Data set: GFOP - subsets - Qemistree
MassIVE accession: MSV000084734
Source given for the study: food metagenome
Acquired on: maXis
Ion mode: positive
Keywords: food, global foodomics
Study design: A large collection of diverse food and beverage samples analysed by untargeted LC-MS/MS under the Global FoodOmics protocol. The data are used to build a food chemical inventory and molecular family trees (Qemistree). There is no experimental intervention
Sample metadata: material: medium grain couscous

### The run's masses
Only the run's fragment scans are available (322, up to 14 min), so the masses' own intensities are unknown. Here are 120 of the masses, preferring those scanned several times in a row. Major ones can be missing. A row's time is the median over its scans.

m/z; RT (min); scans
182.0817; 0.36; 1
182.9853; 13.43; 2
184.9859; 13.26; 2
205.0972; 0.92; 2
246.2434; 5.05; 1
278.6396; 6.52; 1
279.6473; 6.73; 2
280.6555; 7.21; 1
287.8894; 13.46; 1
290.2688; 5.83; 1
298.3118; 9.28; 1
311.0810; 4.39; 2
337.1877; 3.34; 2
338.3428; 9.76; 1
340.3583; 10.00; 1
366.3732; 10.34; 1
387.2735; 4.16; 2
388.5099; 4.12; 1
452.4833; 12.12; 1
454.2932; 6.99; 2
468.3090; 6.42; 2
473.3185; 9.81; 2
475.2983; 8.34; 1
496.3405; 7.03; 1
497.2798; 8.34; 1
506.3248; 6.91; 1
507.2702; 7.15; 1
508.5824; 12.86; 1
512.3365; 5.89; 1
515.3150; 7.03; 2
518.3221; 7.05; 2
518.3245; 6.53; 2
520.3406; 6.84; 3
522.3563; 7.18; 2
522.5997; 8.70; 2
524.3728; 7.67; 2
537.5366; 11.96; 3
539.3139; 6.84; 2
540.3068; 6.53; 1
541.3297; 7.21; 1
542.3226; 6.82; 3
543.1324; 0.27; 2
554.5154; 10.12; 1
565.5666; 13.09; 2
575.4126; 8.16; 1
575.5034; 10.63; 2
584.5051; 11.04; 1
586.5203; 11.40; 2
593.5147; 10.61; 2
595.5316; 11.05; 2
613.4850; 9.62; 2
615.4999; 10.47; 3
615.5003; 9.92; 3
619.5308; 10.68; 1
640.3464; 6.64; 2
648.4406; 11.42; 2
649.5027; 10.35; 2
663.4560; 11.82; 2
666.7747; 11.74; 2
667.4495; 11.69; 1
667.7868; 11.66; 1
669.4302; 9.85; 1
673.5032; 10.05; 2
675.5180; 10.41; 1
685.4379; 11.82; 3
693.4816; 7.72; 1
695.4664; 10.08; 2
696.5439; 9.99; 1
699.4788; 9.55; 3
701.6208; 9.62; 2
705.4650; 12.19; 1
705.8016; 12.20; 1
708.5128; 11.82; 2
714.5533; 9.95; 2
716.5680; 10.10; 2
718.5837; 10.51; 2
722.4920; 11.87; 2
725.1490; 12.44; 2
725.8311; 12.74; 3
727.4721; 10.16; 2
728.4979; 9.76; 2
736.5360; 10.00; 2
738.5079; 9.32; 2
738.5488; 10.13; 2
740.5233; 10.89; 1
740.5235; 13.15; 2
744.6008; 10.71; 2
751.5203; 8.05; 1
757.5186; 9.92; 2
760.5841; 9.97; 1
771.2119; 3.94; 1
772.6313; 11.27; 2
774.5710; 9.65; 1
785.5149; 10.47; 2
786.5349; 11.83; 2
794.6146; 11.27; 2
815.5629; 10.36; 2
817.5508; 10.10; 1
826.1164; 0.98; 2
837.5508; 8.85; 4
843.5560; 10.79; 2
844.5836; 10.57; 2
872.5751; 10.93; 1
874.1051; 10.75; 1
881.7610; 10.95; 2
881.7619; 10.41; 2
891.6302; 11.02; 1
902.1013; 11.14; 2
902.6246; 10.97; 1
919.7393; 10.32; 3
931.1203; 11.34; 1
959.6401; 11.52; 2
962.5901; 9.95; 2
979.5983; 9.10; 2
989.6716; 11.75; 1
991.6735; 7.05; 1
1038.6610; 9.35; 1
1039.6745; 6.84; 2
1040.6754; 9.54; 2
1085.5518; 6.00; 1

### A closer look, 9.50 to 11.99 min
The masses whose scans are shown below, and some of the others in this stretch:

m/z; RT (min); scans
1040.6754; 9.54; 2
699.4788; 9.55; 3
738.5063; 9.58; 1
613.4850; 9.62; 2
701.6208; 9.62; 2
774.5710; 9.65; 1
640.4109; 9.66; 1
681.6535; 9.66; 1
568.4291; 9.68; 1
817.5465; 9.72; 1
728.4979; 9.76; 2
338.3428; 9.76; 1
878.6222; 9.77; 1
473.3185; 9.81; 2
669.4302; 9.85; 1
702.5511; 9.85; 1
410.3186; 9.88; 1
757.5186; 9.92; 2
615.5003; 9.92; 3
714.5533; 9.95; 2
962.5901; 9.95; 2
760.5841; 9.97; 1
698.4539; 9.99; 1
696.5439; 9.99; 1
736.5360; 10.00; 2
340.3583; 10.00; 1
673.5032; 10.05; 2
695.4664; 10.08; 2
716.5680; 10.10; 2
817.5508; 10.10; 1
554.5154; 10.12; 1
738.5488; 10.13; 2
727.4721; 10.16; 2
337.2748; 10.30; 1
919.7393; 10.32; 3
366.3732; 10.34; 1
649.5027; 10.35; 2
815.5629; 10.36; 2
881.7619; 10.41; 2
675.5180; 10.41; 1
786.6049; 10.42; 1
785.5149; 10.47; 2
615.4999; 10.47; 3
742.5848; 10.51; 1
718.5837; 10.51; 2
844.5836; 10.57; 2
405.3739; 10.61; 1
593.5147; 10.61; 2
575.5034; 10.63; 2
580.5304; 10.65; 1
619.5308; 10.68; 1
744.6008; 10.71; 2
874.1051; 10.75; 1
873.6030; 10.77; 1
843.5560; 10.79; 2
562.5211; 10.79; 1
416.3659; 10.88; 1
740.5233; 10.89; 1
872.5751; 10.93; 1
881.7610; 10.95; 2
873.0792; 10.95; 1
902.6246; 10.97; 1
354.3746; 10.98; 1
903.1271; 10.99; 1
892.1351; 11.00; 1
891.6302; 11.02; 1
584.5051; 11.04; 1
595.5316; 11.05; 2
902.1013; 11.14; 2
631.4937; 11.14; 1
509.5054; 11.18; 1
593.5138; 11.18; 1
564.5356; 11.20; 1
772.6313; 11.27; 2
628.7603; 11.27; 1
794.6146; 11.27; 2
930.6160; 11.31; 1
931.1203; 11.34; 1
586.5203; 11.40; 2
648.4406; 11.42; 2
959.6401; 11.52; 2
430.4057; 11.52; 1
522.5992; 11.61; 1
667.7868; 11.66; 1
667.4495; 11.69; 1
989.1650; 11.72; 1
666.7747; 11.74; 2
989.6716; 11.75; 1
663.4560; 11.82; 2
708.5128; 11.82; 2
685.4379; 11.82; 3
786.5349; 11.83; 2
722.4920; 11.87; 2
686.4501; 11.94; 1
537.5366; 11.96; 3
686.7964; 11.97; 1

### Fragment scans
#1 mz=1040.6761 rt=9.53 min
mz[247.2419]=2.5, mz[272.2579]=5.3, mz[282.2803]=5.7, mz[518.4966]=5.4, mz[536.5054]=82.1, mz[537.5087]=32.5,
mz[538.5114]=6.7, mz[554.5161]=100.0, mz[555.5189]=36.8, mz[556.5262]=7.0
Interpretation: Ion formula probably C52H98NO19+. Some main peaks are unassigned, so the spectrum may be mixed.

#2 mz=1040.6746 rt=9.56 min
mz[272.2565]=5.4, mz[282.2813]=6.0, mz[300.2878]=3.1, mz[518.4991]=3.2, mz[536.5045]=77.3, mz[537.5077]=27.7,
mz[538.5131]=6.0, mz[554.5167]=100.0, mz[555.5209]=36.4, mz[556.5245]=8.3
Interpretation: Ion formula probably C52H98NO19+. Some main peaks are unassigned, so the spectrum may be mixed.

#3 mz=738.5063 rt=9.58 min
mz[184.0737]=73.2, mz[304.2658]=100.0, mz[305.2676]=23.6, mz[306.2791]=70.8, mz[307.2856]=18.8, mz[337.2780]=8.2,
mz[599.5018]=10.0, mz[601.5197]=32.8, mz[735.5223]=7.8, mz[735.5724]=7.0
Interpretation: Ion formula probably C41H73NO8P+. Estimated probability 0.81.
Fragment ions:
184.0737 = C5H15NO4P+
306.2791 = C20H36NO+
601.5197 = C39H69O4+

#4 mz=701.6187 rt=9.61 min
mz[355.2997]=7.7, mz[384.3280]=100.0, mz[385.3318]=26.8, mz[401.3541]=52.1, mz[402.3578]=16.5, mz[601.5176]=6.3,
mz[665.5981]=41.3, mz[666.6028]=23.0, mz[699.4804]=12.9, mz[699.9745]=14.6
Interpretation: Ion formula probably C44H81N2O4+. Estimated probability 0.67.
Possible structures for C44H80N2O4 [M+H]+ (probability):
CCCCCCC(O)CCCCCCCCCCC(=O)NCc1cccc(CNC(=O)CCCCCCCCCCC(O)CCCCCC)c1: 0.28
CCCCCCC(O)CCCCCCCCCCC(=O)NCc1ccc(CNC(=O)CCCCCCCCCCC(O)CCCCCC)cc1: 0.17
CCCCCCCC(O)CCCCCCCCCC(=O)NCc1cccc(CNC(=O)CCCCCCCCCC(O)CCCCCCC)c1: 0.03
other: 0.52
Fragment ions:
355.2997 = C25H39O+
384.3280 = C26H42NO+
401.3541 = C26H45N2O+
665.5981 = C44H77N2O2+ (loss of 2 H2O)

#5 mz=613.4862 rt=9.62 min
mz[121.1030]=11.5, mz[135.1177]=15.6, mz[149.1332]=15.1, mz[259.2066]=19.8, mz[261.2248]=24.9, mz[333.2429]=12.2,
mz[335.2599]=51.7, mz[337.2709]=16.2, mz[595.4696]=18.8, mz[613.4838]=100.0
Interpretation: Composition C39H65O5+; not identified further. A better scan would help confirm this.

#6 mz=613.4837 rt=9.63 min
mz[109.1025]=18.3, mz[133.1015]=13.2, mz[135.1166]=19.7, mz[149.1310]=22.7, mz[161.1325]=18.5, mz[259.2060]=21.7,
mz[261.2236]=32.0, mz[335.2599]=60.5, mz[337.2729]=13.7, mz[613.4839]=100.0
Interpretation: Ion C39H65O5+, likely [M+H]+ of C39H64O5; structure open. A better scan would help confirm this. Estimated probability 0.91.
Fragment ions:
133.1015 = C10H13+
135.1166 = C10H15+
161.1325 = C12H17+
259.2060 = C18H27O+
335.2599 = C21H35O3+
613.4839 = precursor

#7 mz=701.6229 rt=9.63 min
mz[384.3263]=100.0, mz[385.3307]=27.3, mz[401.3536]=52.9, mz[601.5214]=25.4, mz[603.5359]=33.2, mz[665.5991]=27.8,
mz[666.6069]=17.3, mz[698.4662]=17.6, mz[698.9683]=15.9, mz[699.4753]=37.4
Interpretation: Ion formula probably C44H81N2O4+. Estimated probability 0.67.
Possible structures for C44H80N2O4 [M+H]+ (probability):
CCCCCCC(O)CCCCCCCCCCC(=O)NCc1cccc(CNC(=O)CCCCCCCCCCC(O)CCCCCC)c1: 0.28
CCCCCCC(O)CCCCCCCCCCC(=O)NCc1ccc(CNC(=O)CCCCCCCCCCC(O)CCCCCC)cc1: 0.17
CCCCCCCC(O)CCCCCCCCCC(=O)NCc1cccc(CNC(=O)CCCCCCCCCC(O)CCCCCCC)c1: 0.03
other: 0.52
Fragment ions:
384.3263 = C26H42NO+
401.3536 = C26H45N2O+
601.5214 = C39H69O4+
603.5359 = C39H71O4+ (loss of C5H10N2)
665.5991 = C44H77N2O2+ (loss of 2 H2O)
666.6069 = C44H78N2O2+•

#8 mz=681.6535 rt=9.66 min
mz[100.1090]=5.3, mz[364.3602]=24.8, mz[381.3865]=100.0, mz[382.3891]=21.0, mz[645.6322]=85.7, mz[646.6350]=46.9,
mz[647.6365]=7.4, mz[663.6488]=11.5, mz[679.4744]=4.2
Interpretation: Tentatively CCCCCCC(O)CCCCCCCCCCC(=O)NCCCCCCNC(=O)CCCCCCCCCCC(O)CCCCCC or a related isomer (C42H84N2O4, [M+H]+). Estimated probability 0.51.
Fragment ions:
381.3865 = C24H49N2O+
645.6322 = C42H81N2O2+ (loss of 2 H2O)

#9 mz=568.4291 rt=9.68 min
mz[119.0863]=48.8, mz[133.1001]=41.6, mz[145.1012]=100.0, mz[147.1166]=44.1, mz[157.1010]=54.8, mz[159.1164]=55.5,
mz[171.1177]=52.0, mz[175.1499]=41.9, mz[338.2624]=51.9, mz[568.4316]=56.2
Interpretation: By mass alone: 171.1177 C13H15+, 157.1010 C12H13+, 147.1166 C11H15+, 145.1012 C11H13+, 119.0863 C9H11+. No formula scored well. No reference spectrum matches.

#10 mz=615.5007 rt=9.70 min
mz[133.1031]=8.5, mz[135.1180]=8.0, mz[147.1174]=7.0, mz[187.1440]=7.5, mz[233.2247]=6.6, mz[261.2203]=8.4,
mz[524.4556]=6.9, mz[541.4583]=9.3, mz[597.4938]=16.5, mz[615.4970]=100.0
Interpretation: Ion formula probably C39H67O5+.

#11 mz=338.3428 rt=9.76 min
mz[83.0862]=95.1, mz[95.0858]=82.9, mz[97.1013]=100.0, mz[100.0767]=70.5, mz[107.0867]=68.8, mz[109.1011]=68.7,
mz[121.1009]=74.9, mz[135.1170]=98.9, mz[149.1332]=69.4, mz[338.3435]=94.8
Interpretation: Ion C22H44NO+, likely [M+H]+ of C22H43NO; structure open. Estimated probability 0.97.
Fragment ions:
83.0862 = C6H11+
95.0858 = C7H11+
97.1013 = C7H13+
100.0767 = C5H10NO+
107.0867 = C8H11+
109.1011 = C8H13+
121.1009 = C9H13+
135.1170 = C10H15+
149.1332 = C11H17+
338.3435 = precursor

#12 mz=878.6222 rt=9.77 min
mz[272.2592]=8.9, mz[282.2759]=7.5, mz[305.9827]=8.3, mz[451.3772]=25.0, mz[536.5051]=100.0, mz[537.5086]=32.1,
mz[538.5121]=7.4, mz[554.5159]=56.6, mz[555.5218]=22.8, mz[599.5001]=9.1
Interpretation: Tentatively the lipid Hex2Cer 34:1;O3 (C46H87NO14, [M+H]+). Estimated probability 0.72.
Fragment ions:
272.2592 = C16H34NO2+
536.5051 = C34H66NO3+
554.5159 = C34H68NO4+

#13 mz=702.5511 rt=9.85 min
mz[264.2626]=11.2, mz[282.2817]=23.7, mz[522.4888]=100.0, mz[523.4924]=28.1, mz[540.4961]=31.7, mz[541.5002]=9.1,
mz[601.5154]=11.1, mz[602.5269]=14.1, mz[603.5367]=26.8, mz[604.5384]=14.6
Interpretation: Ion formula probably C39H76NO9+. A better scan would help confirm this.

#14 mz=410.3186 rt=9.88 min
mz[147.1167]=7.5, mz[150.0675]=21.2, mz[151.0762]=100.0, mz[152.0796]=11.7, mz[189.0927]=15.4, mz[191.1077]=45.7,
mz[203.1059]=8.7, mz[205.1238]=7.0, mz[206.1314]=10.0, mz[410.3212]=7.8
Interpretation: By mass alone: 151.0762 C9H11O2+, 147.1167 C11H15+. Ranked ion formulas (unconfirmed): C24H45NO2P+ 0.09. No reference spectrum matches.

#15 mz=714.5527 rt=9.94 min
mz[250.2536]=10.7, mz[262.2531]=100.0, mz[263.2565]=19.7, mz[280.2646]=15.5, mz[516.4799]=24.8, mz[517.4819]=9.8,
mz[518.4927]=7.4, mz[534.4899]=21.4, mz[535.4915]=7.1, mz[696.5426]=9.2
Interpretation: Tentatively the lipid HexCer 34:2;O3 (C40H75NO9, [M+H]+). Estimated probability 0.53.
Fragment ions:
250.2536 = C17H32N+
262.2531 = C18H32N+
280.2646 = C18H34NO+
516.4799 = C34H62NO2+
518.4927 = C34H64NO2+
534.4899 = C34H64NO3+
696.5426 = C40H74NO8+ (loss of H2O)

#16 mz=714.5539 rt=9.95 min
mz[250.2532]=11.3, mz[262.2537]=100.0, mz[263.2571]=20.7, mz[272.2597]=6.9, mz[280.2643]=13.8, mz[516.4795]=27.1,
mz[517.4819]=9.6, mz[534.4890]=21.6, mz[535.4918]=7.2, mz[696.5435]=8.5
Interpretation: Tentatively the lipid HexCer 34:2;O3 (C40H75NO9, [M+H]+). Estimated probability 0.53.
Fragment ions:
250.2532 = C17H32N+
262.2537 = C18H32N+
272.2597 = C16H34NO2+
280.2643 = C18H34NO+
516.4795 = C34H62NO2+
534.4890 = C34H64NO3+
696.5435 = C40H74NO8+ (loss of H2O)

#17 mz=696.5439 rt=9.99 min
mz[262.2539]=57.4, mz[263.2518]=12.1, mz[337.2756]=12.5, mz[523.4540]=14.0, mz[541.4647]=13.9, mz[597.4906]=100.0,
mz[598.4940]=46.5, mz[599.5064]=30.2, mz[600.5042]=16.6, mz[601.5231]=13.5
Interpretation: Tentatively the lipid HexCer 34:3;O2 (C40H73NO8, [M+H]+). A better scan would help confirm this. Estimated probability 0.55.
Fragment ions:
262.2539 = C18H32N+
337.2756 = C21H37O3+
597.4906 = C39H65O4+
599.5064 = C39H67O4+
601.5231 = C39H69O4+ (loss of CH5NO4)

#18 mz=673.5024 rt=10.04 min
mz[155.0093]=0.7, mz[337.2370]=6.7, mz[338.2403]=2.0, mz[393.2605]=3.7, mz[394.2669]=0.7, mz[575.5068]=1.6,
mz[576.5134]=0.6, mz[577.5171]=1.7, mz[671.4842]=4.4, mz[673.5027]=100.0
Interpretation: Ion formula probably C39H70NaO7+.
Fragment ions:
393.2605 = C21H38NaO5+
575.5068 = C37H67O4+ (loss of C2H3NaO3)
673.5027 = precursor

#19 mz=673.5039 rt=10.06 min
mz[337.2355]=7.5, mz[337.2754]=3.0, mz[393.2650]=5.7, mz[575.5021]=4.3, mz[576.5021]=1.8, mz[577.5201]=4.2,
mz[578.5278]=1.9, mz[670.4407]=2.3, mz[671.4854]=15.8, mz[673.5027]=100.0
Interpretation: Ion formula probably C39H70NaO7+. Estimated probability 0.78.
Fragment ions:
337.2355 = C18H34NaO4+
337.2754 = C21H37O3+
393.2650 = C23H37O5+
575.5021 = C35H68NaO4+ (loss of C4H2O3)
673.5027 = precursor

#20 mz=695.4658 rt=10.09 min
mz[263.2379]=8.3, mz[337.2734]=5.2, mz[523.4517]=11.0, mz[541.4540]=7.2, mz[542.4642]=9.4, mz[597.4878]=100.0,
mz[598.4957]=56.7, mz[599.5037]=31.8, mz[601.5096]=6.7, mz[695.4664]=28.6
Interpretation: Tentatively the lipid PA 36:5 (C39H67O8P, [M+H]+). Estimated probability 0.50.
Fragment ions:
263.2379 = C18H31O+
337.2734 = C21H37O3+
597.4878 = C39H65O4+ (loss of H3PO4)
598.4957 = C39H66O4+•
599.5037 = C39H67O4+ (loss of HO4P)
695.4664 = precursor

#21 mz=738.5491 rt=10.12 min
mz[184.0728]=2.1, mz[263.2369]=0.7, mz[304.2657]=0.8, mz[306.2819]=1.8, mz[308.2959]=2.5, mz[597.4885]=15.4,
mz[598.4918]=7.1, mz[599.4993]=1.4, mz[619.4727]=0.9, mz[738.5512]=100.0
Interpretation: Likely the lipid HexCer 34:1;O3 (C40H77NO9, [M+Na]+). This ion alone may not settle the call. Estimated probability 0.70.
Fragment ions:
263.2369 = C18H31O+
304.2657 = C20H34NO+
308.2959 = C20H38NO+
738.5512 = precursor

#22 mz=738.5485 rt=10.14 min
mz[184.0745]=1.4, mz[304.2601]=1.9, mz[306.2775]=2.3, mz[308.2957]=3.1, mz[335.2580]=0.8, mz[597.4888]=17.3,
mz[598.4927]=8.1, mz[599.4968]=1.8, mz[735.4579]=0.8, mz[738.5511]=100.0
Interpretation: Tentatively the lipid HexCer 34:1;O3 (C40H77NO9, [M+Na]+). This ion alone may not settle the call. Estimated probability 0.62.
Fragment ions:
306.2775 = C18H37NNaO+
308.2957 = C20H38NO+
738.5511 = precursor

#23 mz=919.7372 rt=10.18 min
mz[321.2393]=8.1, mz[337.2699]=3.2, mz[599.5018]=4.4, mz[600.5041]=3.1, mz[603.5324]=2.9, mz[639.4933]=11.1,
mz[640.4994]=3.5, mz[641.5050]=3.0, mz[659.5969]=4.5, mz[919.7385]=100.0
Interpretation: Ion formula probably C57H100NaO7+. The call may need more than this one scan.

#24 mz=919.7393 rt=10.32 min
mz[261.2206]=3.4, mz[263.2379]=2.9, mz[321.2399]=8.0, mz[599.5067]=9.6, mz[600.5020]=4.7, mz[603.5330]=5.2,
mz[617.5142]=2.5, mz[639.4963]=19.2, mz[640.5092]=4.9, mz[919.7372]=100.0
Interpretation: Ion formula probably C57H100NaO7+. The call may need more than this one scan. Estimated probability 0.50.
Fragment ions:
261.2206 = C16H30NaO+
263.2379 = C18H31O+
321.2399 = C18H34NaO3+
599.5067 = C39H67O4+
603.5330 = C37H72NaO4+
639.4963 = C39H68NaO5+
640.5092 = C41H68O5+•
919.7372 = precursor

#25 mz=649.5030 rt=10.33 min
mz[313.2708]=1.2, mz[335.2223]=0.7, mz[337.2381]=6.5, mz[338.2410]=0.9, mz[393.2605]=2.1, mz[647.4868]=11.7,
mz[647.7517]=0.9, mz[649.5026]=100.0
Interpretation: Ion formula probably C37H70NaO7+.

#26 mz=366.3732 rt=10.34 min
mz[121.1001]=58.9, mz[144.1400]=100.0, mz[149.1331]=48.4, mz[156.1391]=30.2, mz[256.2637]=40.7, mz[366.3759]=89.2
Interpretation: Composition C24H48NO+; not identified further. A better scan would help confirm this.

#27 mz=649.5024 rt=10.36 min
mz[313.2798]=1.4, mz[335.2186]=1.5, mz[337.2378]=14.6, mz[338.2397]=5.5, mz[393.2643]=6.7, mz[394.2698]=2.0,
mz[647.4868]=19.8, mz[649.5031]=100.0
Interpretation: Ion formula probably C37H70NaO7+.

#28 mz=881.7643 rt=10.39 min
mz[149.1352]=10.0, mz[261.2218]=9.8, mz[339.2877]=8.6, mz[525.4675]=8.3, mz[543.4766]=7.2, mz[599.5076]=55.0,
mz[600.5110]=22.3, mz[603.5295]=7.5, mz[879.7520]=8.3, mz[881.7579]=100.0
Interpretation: Ion C57H101O6+, likely [M+H]+ of C57H100O6; structure open. Estimated probability 0.88.
Fragment ions:
261.2218 = C18H29O+
525.4675 = C36H61O2+
543.4766 = C36H63O3+
599.5076 = C39H67O4+

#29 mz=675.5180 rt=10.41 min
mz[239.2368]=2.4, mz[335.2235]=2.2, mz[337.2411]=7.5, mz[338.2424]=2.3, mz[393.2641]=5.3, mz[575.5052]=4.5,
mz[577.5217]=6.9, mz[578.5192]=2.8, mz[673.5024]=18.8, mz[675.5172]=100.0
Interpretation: Composition C39H72NaO7+; not identified further.

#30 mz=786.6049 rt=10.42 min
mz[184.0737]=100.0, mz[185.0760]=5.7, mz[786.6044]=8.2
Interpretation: Ion formula probably C44H85NO8P+. Estimated probability 0.90. Class: Glycerophospholipids.
Fragment ions:
184.0737 = C5H15NO4P+
786.6044 = precursor

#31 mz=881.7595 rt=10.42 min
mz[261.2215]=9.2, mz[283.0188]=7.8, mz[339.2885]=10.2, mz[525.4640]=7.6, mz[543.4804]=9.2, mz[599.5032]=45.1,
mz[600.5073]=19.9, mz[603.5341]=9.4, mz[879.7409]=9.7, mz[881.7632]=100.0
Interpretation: Ion formula probably C57H101O6+.

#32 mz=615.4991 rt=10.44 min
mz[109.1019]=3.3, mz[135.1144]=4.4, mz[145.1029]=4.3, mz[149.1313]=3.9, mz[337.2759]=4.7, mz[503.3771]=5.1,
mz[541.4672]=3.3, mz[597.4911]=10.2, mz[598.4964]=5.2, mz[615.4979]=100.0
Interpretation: Ion formula probably C39H67O5+.

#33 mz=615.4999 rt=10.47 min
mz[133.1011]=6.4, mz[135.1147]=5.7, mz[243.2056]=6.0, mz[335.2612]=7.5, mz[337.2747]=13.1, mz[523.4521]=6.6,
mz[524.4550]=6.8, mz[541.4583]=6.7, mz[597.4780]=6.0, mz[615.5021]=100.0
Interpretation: Ion formula probably C39H67O5+.

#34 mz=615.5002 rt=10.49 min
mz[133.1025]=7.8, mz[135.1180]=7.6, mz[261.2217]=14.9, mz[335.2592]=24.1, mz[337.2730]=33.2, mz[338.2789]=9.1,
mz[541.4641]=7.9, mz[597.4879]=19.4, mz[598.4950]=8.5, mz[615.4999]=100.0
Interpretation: Composition C39H67O5+; not identified further. A better scan would help confirm this. Estimated probability 0.95.
Fragment ions:
133.1025 = C10H13+
135.1180 = C10H15+
261.2217 = C18H29O+
335.2592 = C21H35O3+
541.4641 = C36H61O3+ (loss of C3H6O2)
597.4879 = C39H65O4+ (loss of H2O)
598.4950 = C39H66O4+•
615.4999 = precursor

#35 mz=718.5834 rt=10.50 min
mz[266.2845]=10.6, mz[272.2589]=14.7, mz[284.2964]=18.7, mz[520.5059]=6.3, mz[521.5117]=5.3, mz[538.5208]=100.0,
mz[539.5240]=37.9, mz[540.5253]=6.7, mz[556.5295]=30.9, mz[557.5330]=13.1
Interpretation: Likely the lipid HexCer 34:0;O3 (C40H79NO9, [M+H]+). Estimated probability 0.77.
Fragment ions:
266.2845 = C18H36N+
272.2589 = C16H34NO2+
284.2964 = C18H38NO+
521.5117 = C38H65+
538.5208 = C34H68NO3+
556.5295 = C34H70NO4+

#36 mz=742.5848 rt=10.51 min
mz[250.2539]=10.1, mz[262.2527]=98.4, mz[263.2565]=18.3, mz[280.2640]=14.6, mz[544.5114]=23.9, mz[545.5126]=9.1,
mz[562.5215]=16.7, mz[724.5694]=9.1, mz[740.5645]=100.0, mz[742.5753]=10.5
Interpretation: Composition C42H80NO9+; not identified further. A better scan would help confirm this. Estimated probability 0.97.
Fragment ions:
250.2539 = C17H32N+
262.2527 = C18H32N+
280.2640 = C18H34NO+
544.5114 = C36H66NO2+
562.5215 = C36H68NO3+

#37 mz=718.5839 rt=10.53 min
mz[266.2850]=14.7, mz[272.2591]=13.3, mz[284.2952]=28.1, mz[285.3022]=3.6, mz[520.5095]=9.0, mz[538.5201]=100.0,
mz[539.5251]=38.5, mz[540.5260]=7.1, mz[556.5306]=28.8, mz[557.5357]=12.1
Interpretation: Likely the lipid HexCer 34:0;O3 (C40H79NO9, [M+H]+). Estimated probability 0.77.
Fragment ions:
266.2850 = C18H36N+
272.2591 = C16H34NO2+
284.2952 = C18H38NO+
520.5095 = C34H66NO2+
538.5201 = C34H68NO3+
556.5306 = C34H70NO4+

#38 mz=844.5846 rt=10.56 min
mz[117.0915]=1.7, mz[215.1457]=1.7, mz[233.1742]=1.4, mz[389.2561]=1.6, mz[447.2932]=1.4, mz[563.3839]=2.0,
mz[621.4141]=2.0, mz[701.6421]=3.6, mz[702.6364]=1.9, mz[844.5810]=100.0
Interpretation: Composition C47H84NNaO8P+; not identified further. This ion alone may not settle the call.

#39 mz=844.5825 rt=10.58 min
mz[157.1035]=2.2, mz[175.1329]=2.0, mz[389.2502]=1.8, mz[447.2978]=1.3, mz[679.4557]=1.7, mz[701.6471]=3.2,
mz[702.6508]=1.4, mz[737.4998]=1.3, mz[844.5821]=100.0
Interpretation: Composition C47H84NNaO8P+; not identified further. This ion alone may not settle the call.

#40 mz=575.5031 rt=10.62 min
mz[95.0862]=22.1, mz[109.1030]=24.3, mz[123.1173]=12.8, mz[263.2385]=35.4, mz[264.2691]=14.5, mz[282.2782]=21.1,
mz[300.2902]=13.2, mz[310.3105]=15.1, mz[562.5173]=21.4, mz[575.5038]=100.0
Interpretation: Ion formula probably C37H67O4+. A better scan would help confirm this.

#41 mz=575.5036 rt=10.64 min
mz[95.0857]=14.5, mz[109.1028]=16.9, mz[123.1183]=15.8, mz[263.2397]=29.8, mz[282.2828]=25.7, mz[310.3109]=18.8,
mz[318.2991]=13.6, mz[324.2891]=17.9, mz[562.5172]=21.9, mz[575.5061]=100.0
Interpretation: Ion formula probably C37H67O4+. A better scan would help confirm this. Some main peaks are unassigned, so the spectrum may be mixed.

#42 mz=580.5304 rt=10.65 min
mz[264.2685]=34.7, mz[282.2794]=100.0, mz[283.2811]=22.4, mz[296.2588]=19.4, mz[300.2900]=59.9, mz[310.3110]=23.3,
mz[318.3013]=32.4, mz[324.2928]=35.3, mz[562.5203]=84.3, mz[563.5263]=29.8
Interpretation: Ion C36H70NO4+, likely [M+H]+ of C36H69NO4; structure open. Estimated probability 0.96.
Fragment ions:
264.2685 = C18H34N+
282.2794 = C18H36NO+
296.2588 = C18H34NO2+
300.2900 = C18H38NO2+
310.3110 = C20H40NO+
318.3013 = C18H40NO3+
562.5203 = C36H68NO3+ (loss of H2O)

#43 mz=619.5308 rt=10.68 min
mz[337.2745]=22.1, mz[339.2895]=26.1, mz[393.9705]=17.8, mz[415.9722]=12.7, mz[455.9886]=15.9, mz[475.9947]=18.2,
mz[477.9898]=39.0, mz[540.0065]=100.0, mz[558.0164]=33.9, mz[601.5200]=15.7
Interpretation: Ion formula probably C39H71O5+. Some main peaks are unassigned, so the spectrum may be mixed.

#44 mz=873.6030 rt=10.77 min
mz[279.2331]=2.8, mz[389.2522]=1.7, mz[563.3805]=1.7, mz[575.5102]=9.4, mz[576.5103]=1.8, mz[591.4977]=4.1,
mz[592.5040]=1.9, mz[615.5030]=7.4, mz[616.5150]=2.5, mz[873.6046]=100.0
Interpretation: No formula scored well. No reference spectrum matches.

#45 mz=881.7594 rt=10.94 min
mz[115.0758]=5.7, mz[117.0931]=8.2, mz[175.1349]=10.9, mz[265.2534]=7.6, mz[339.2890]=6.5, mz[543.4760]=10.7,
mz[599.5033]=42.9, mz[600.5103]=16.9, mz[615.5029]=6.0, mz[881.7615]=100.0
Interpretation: Ion C57H101O6+, likely [M+H]+ of C57H100O6; structure open. Estimated probability 0.77.
Fragment ions:
115.0758 = C6H11O2+
265.2534 = C18H33O+
339.2890 = C21H39O3+
599.5033 = C39H67O4+
600.5103 = C39H68O4+•
881.7615 = precursor

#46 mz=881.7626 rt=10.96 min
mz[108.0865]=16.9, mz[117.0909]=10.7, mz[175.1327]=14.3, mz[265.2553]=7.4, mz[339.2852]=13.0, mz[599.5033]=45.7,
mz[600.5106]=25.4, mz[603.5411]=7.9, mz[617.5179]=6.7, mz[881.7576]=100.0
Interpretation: Ion C57H101O6+, likely [M+H]+ of C57H100O6; structure open. Estimated probability 0.76.
Fragment ions:
117.0909 = C6H13O2+
175.1327 = C9H19O3+
599.5033 = C39H67O4+
600.5106 = C39H68O4+•
617.5179 = C39H69O5+
881.7576 = precursor

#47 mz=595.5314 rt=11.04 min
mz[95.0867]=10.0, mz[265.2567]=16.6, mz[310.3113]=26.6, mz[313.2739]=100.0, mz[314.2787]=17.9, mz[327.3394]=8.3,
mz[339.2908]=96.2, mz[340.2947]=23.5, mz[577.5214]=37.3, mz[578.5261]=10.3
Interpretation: Ion formula probably C37H71O5+. The call may need more than this one scan. Estimated probability 0.53.
Fragment ions:
95.0867 = C7H11+
313.2739 = C19H37O3+
339.2908 = C21H39O3+
577.5214 = C37H69O4+ (loss of H2O)

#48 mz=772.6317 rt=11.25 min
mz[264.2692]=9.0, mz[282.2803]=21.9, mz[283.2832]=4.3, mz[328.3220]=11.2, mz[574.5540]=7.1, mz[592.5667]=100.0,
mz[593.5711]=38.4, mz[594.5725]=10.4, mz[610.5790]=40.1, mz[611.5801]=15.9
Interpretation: Ion C44H86NO9+, likely [M+H]+ of C44H85NO9; structure open. Estimated probability 0.99.
Fragment ions:
264.2692 = C18H34N+
282.2803 = C18H36NO+
328.3220 = C20H42NO2+
592.5667 = C38H74NO3+
610.5790 = C38H76NO4+

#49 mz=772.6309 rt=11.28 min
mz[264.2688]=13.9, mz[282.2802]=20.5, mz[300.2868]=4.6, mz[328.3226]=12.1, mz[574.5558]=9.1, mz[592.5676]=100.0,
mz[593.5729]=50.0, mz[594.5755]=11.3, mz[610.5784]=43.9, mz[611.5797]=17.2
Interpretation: Ion C44H86NO9+, likely [M+H]+ of C44H85NO9; structure open. Estimated probability 0.99.
Fragment ions:
264.2688 = C18H34N+
282.2802 = C18H36NO+
328.3226 = C20H42NO2+
574.5558 = C38H72NO2+
592.5676 = C38H74NO3+
610.5784 = C38H76NO4+

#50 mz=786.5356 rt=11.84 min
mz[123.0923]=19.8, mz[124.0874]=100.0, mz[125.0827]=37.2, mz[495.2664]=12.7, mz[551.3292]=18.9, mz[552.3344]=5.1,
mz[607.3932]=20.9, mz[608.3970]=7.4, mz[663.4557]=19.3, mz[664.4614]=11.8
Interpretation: By mass alone: 124.0874 C6H10N3+, 123.0923 C7H11N2+. No formula scored well. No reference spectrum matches.

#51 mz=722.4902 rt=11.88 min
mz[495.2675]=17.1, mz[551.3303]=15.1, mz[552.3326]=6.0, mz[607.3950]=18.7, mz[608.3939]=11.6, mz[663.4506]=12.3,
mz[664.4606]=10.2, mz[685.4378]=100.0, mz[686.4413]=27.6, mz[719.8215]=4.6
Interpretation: No formula scored well. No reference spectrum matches.

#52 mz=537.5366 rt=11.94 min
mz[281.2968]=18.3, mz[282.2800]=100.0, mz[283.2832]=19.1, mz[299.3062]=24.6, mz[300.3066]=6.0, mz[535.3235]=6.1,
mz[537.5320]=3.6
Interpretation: Tentatively N-[2-(hexadecanoylamino)ethyl]hexadecanamide, CCCCCCCCCCCCCCCC(=O)NCCNC(=O)CCCCCCCCCCCCCCC or a related isomer (C34H68N2O2, [M+H]+). Estimated probability 0.68.
Fragment ions:
281.2968 = C18H37N2+
282.2800 = C18H36NO+
299.3062 = C18H39N2O+
537.5320 = precursor

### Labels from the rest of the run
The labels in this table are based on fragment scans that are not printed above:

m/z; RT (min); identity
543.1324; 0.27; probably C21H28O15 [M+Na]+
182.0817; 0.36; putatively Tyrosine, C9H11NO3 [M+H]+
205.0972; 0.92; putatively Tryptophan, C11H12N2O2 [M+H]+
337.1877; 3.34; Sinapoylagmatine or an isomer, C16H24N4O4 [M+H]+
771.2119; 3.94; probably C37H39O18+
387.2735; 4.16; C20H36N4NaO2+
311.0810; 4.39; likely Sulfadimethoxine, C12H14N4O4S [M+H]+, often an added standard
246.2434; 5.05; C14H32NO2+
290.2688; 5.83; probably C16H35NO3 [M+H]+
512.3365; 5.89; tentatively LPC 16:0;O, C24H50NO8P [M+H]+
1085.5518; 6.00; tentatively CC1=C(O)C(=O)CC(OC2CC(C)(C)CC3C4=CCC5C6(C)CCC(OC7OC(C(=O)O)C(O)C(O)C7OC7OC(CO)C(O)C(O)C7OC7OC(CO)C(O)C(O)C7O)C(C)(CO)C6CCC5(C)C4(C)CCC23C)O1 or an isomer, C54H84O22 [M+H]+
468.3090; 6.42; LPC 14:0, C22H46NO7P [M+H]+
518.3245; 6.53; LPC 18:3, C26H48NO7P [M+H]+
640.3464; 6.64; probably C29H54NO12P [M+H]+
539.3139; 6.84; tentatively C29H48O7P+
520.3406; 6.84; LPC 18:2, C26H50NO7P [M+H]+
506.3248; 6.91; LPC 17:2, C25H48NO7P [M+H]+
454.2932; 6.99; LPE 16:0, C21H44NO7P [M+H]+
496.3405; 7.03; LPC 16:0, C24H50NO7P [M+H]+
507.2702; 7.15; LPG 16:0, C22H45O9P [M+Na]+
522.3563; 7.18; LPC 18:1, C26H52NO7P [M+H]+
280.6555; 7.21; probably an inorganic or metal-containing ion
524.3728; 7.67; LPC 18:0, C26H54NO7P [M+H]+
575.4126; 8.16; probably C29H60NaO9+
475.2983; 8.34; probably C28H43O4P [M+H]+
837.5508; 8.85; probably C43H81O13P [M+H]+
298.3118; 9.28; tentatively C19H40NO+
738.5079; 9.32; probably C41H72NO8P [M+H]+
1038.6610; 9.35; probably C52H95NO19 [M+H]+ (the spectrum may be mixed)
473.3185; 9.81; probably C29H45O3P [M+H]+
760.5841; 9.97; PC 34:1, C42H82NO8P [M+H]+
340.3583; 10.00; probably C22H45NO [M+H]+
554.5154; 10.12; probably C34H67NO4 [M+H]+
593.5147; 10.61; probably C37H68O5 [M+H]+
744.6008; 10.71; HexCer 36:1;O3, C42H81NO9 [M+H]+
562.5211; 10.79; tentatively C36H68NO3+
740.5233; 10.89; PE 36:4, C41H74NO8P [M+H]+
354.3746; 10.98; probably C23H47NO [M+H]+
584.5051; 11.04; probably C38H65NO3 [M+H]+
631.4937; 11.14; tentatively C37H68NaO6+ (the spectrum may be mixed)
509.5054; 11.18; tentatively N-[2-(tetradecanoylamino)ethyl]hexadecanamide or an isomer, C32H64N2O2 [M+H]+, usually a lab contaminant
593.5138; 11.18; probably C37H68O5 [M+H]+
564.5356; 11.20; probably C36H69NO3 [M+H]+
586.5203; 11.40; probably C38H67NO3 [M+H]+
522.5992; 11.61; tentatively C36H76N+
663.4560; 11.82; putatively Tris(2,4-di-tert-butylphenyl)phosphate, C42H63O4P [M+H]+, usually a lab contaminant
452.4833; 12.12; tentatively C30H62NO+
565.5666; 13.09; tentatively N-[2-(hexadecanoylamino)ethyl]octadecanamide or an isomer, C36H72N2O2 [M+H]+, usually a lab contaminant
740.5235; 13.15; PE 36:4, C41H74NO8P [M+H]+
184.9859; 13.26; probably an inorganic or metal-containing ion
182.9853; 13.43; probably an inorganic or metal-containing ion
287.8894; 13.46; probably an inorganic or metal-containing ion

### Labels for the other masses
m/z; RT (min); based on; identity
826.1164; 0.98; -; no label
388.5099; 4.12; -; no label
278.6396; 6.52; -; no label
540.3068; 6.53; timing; probably [M+Na]+ of the molecule that gives 518.3245 (LPC 18:3)
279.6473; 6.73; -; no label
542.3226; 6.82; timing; probably [M+Na]+ of the molecule that gives 520.3406 (LPC 18:2)
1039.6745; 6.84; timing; probably [2M+H]+ of the molecule that gives 520.3406 (LPC 18:2)
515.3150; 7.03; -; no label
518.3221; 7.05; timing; probably [M+Na]+ of the molecule that gives 496.3405 (LPC 16:0)
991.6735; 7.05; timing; probably [2M+H]+ of the molecule that gives 496.3405 (LPC 16:0)
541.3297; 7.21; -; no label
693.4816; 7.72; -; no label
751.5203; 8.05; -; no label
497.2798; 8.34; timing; probably [M+Na]+ of the molecule that gives 475.2983 (C28H43O4P)
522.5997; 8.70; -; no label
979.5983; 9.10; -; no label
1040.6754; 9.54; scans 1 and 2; tentatively C52H98NO19+ (the spectrum may be mixed)
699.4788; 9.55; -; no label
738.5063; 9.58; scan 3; tentatively C41H73NO8P+
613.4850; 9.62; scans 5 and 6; probably C39H64O5 [M+H]+
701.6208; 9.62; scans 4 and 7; tentatively C44H81N2O4+
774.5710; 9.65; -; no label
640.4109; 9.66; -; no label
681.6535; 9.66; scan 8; tentatively CCCCCCC(O)CCCCCCCCCCC(=O)NCCCCCCNC(=O)CCCCCCCCCCC(O)CCCCCC or an isomer, C42H84N2O4 [M+H]+, usually a lab contaminant
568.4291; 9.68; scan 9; no label
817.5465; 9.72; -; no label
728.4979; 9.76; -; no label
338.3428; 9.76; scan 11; probably C22H43NO [M+H]+
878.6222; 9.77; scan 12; tentatively Hex2Cer 34:1;O3, C46H87NO14 [M+H]+
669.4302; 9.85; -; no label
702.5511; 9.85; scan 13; tentatively C39H76NO9+
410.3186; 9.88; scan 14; no label
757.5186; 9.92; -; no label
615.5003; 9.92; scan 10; tentatively C39H67O5+
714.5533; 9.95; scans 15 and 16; tentatively HexCer 34:2;O3, C40H75NO9 [M+H]+
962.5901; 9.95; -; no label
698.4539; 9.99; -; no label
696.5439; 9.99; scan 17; tentatively HexCer 34:3;O2, C40H73NO8 [M+H]+
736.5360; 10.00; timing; probably [M+Na]+ of the molecule that gives 714.5533 (tentatively HexCer 34:2;O3)
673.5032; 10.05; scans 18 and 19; tentatively C39H70NaO7+
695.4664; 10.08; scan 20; tentatively PA 36:5, C39H67O8P [M+H]+
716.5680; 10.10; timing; probably [M+H]+ of the molecule that gives 738.5488 (likely HexCer 34:1;O3)
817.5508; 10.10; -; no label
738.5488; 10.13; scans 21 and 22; likely HexCer 34:1;O3, C40H77NO9 [M+Na]+
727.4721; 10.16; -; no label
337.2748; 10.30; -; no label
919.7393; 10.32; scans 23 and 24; tentatively C57H100NaO7+
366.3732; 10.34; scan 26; probably C24H48NO+
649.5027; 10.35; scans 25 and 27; tentatively C37H70NaO7+
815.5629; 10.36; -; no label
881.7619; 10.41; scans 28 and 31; probably C57H100O6 [M+H]+
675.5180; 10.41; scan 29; probably C39H72NaO7+
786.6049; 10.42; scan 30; tentatively C44H85NO8P+
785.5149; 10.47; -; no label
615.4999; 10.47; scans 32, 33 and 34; tentatively C39H67O5+
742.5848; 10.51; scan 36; probably C42H80NO9+
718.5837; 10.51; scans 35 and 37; likely HexCer 34:0;O3, C40H79NO9 [M+H]+
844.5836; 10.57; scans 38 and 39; probably C47H84NNaO8P+
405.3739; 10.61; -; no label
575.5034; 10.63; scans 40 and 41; tentatively C37H67O4+
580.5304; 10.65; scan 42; probably C36H69NO4 [M+H]+
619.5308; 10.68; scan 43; tentatively C39H71O5+ (the spectrum may be mixed)
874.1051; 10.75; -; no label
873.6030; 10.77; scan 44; no label
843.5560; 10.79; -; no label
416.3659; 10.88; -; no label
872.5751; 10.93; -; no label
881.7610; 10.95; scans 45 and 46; probably C57H100O6 [M+H]+
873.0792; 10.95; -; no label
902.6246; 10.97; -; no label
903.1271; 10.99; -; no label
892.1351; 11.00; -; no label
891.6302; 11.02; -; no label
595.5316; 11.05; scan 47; tentatively C37H71O5+
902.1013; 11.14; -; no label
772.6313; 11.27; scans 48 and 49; probably C44H85NO9 [M+H]+
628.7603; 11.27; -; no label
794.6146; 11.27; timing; probably [M+Na]+ of the molecule that gives 772.6313 (C44H85NO9)
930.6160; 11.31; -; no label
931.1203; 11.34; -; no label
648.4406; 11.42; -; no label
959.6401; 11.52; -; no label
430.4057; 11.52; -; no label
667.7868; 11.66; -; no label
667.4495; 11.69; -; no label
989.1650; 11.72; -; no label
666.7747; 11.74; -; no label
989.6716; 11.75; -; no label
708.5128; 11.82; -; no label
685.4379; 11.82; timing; probably [M+Na]+ of the molecule that gives 663.4560 (putatively Tris(2,4-di-tert-butylphenyl)phosphate), usually a lab contaminant
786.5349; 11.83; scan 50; no label
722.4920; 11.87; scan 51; no label
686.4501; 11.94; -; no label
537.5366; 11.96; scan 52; tentatively N-[2-(hexadecanoylamino)ethyl]hexadecanamide or an isomer, C34H68N2O2 [M+H]+, usually a lab contaminant
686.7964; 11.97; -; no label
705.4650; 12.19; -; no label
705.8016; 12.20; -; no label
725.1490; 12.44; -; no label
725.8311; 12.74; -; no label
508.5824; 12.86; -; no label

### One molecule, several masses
- At 6.53 min, 2 masses probably come from one molecule, LPC 18:3 (C26H48NO7P): 518.3245 [M+H]+ and 540.3068 [M+Na]+.
- At 6.84 min, 3 masses probably come from one molecule, LPC 18:2 (C26H50NO7P): 520.3406 [M+H]+, 542.3226 [M+Na]+ and 1039.6745 [2M+H]+.
- At 7.03 min, 3 masses probably come from one molecule, LPC 16:0 (C24H50NO7P): 496.3405 [M+H]+, 518.3221 [M+Na]+ and 991.6735 [2M+H]+.
- At 8.34 min, 2 masses probably come from one molecule, C28H43O4P: 475.2983 [M+H]+ and 497.2798 [M+Na]+.
- At 9.95 min, 2 masses probably come from one molecule, tentatively HexCer 34:2;O3 (C40H75NO9): 714.5533 [M+H]+ and 736.5360 [M+Na]+.
- At 10.13 min, 2 masses probably come from one molecule, likely HexCer 34:1;O3 (C40H77NO9): 738.5488 [M+Na]+ and 716.5680 [M+H]+.
- At 11.27 min, 2 masses probably come from one molecule, C44H85NO9: 772.6313 [M+H]+ and 794.6146 [M+Na]+.
- At 11.82 min, 2 masses probably come from one molecule, putatively Tris(2,4-di-tert-butylphenyl)phosphate (C42H63O4P), usually a lab contaminant: 663.4560 [M+H]+ and 685.4379 [M+Na]+.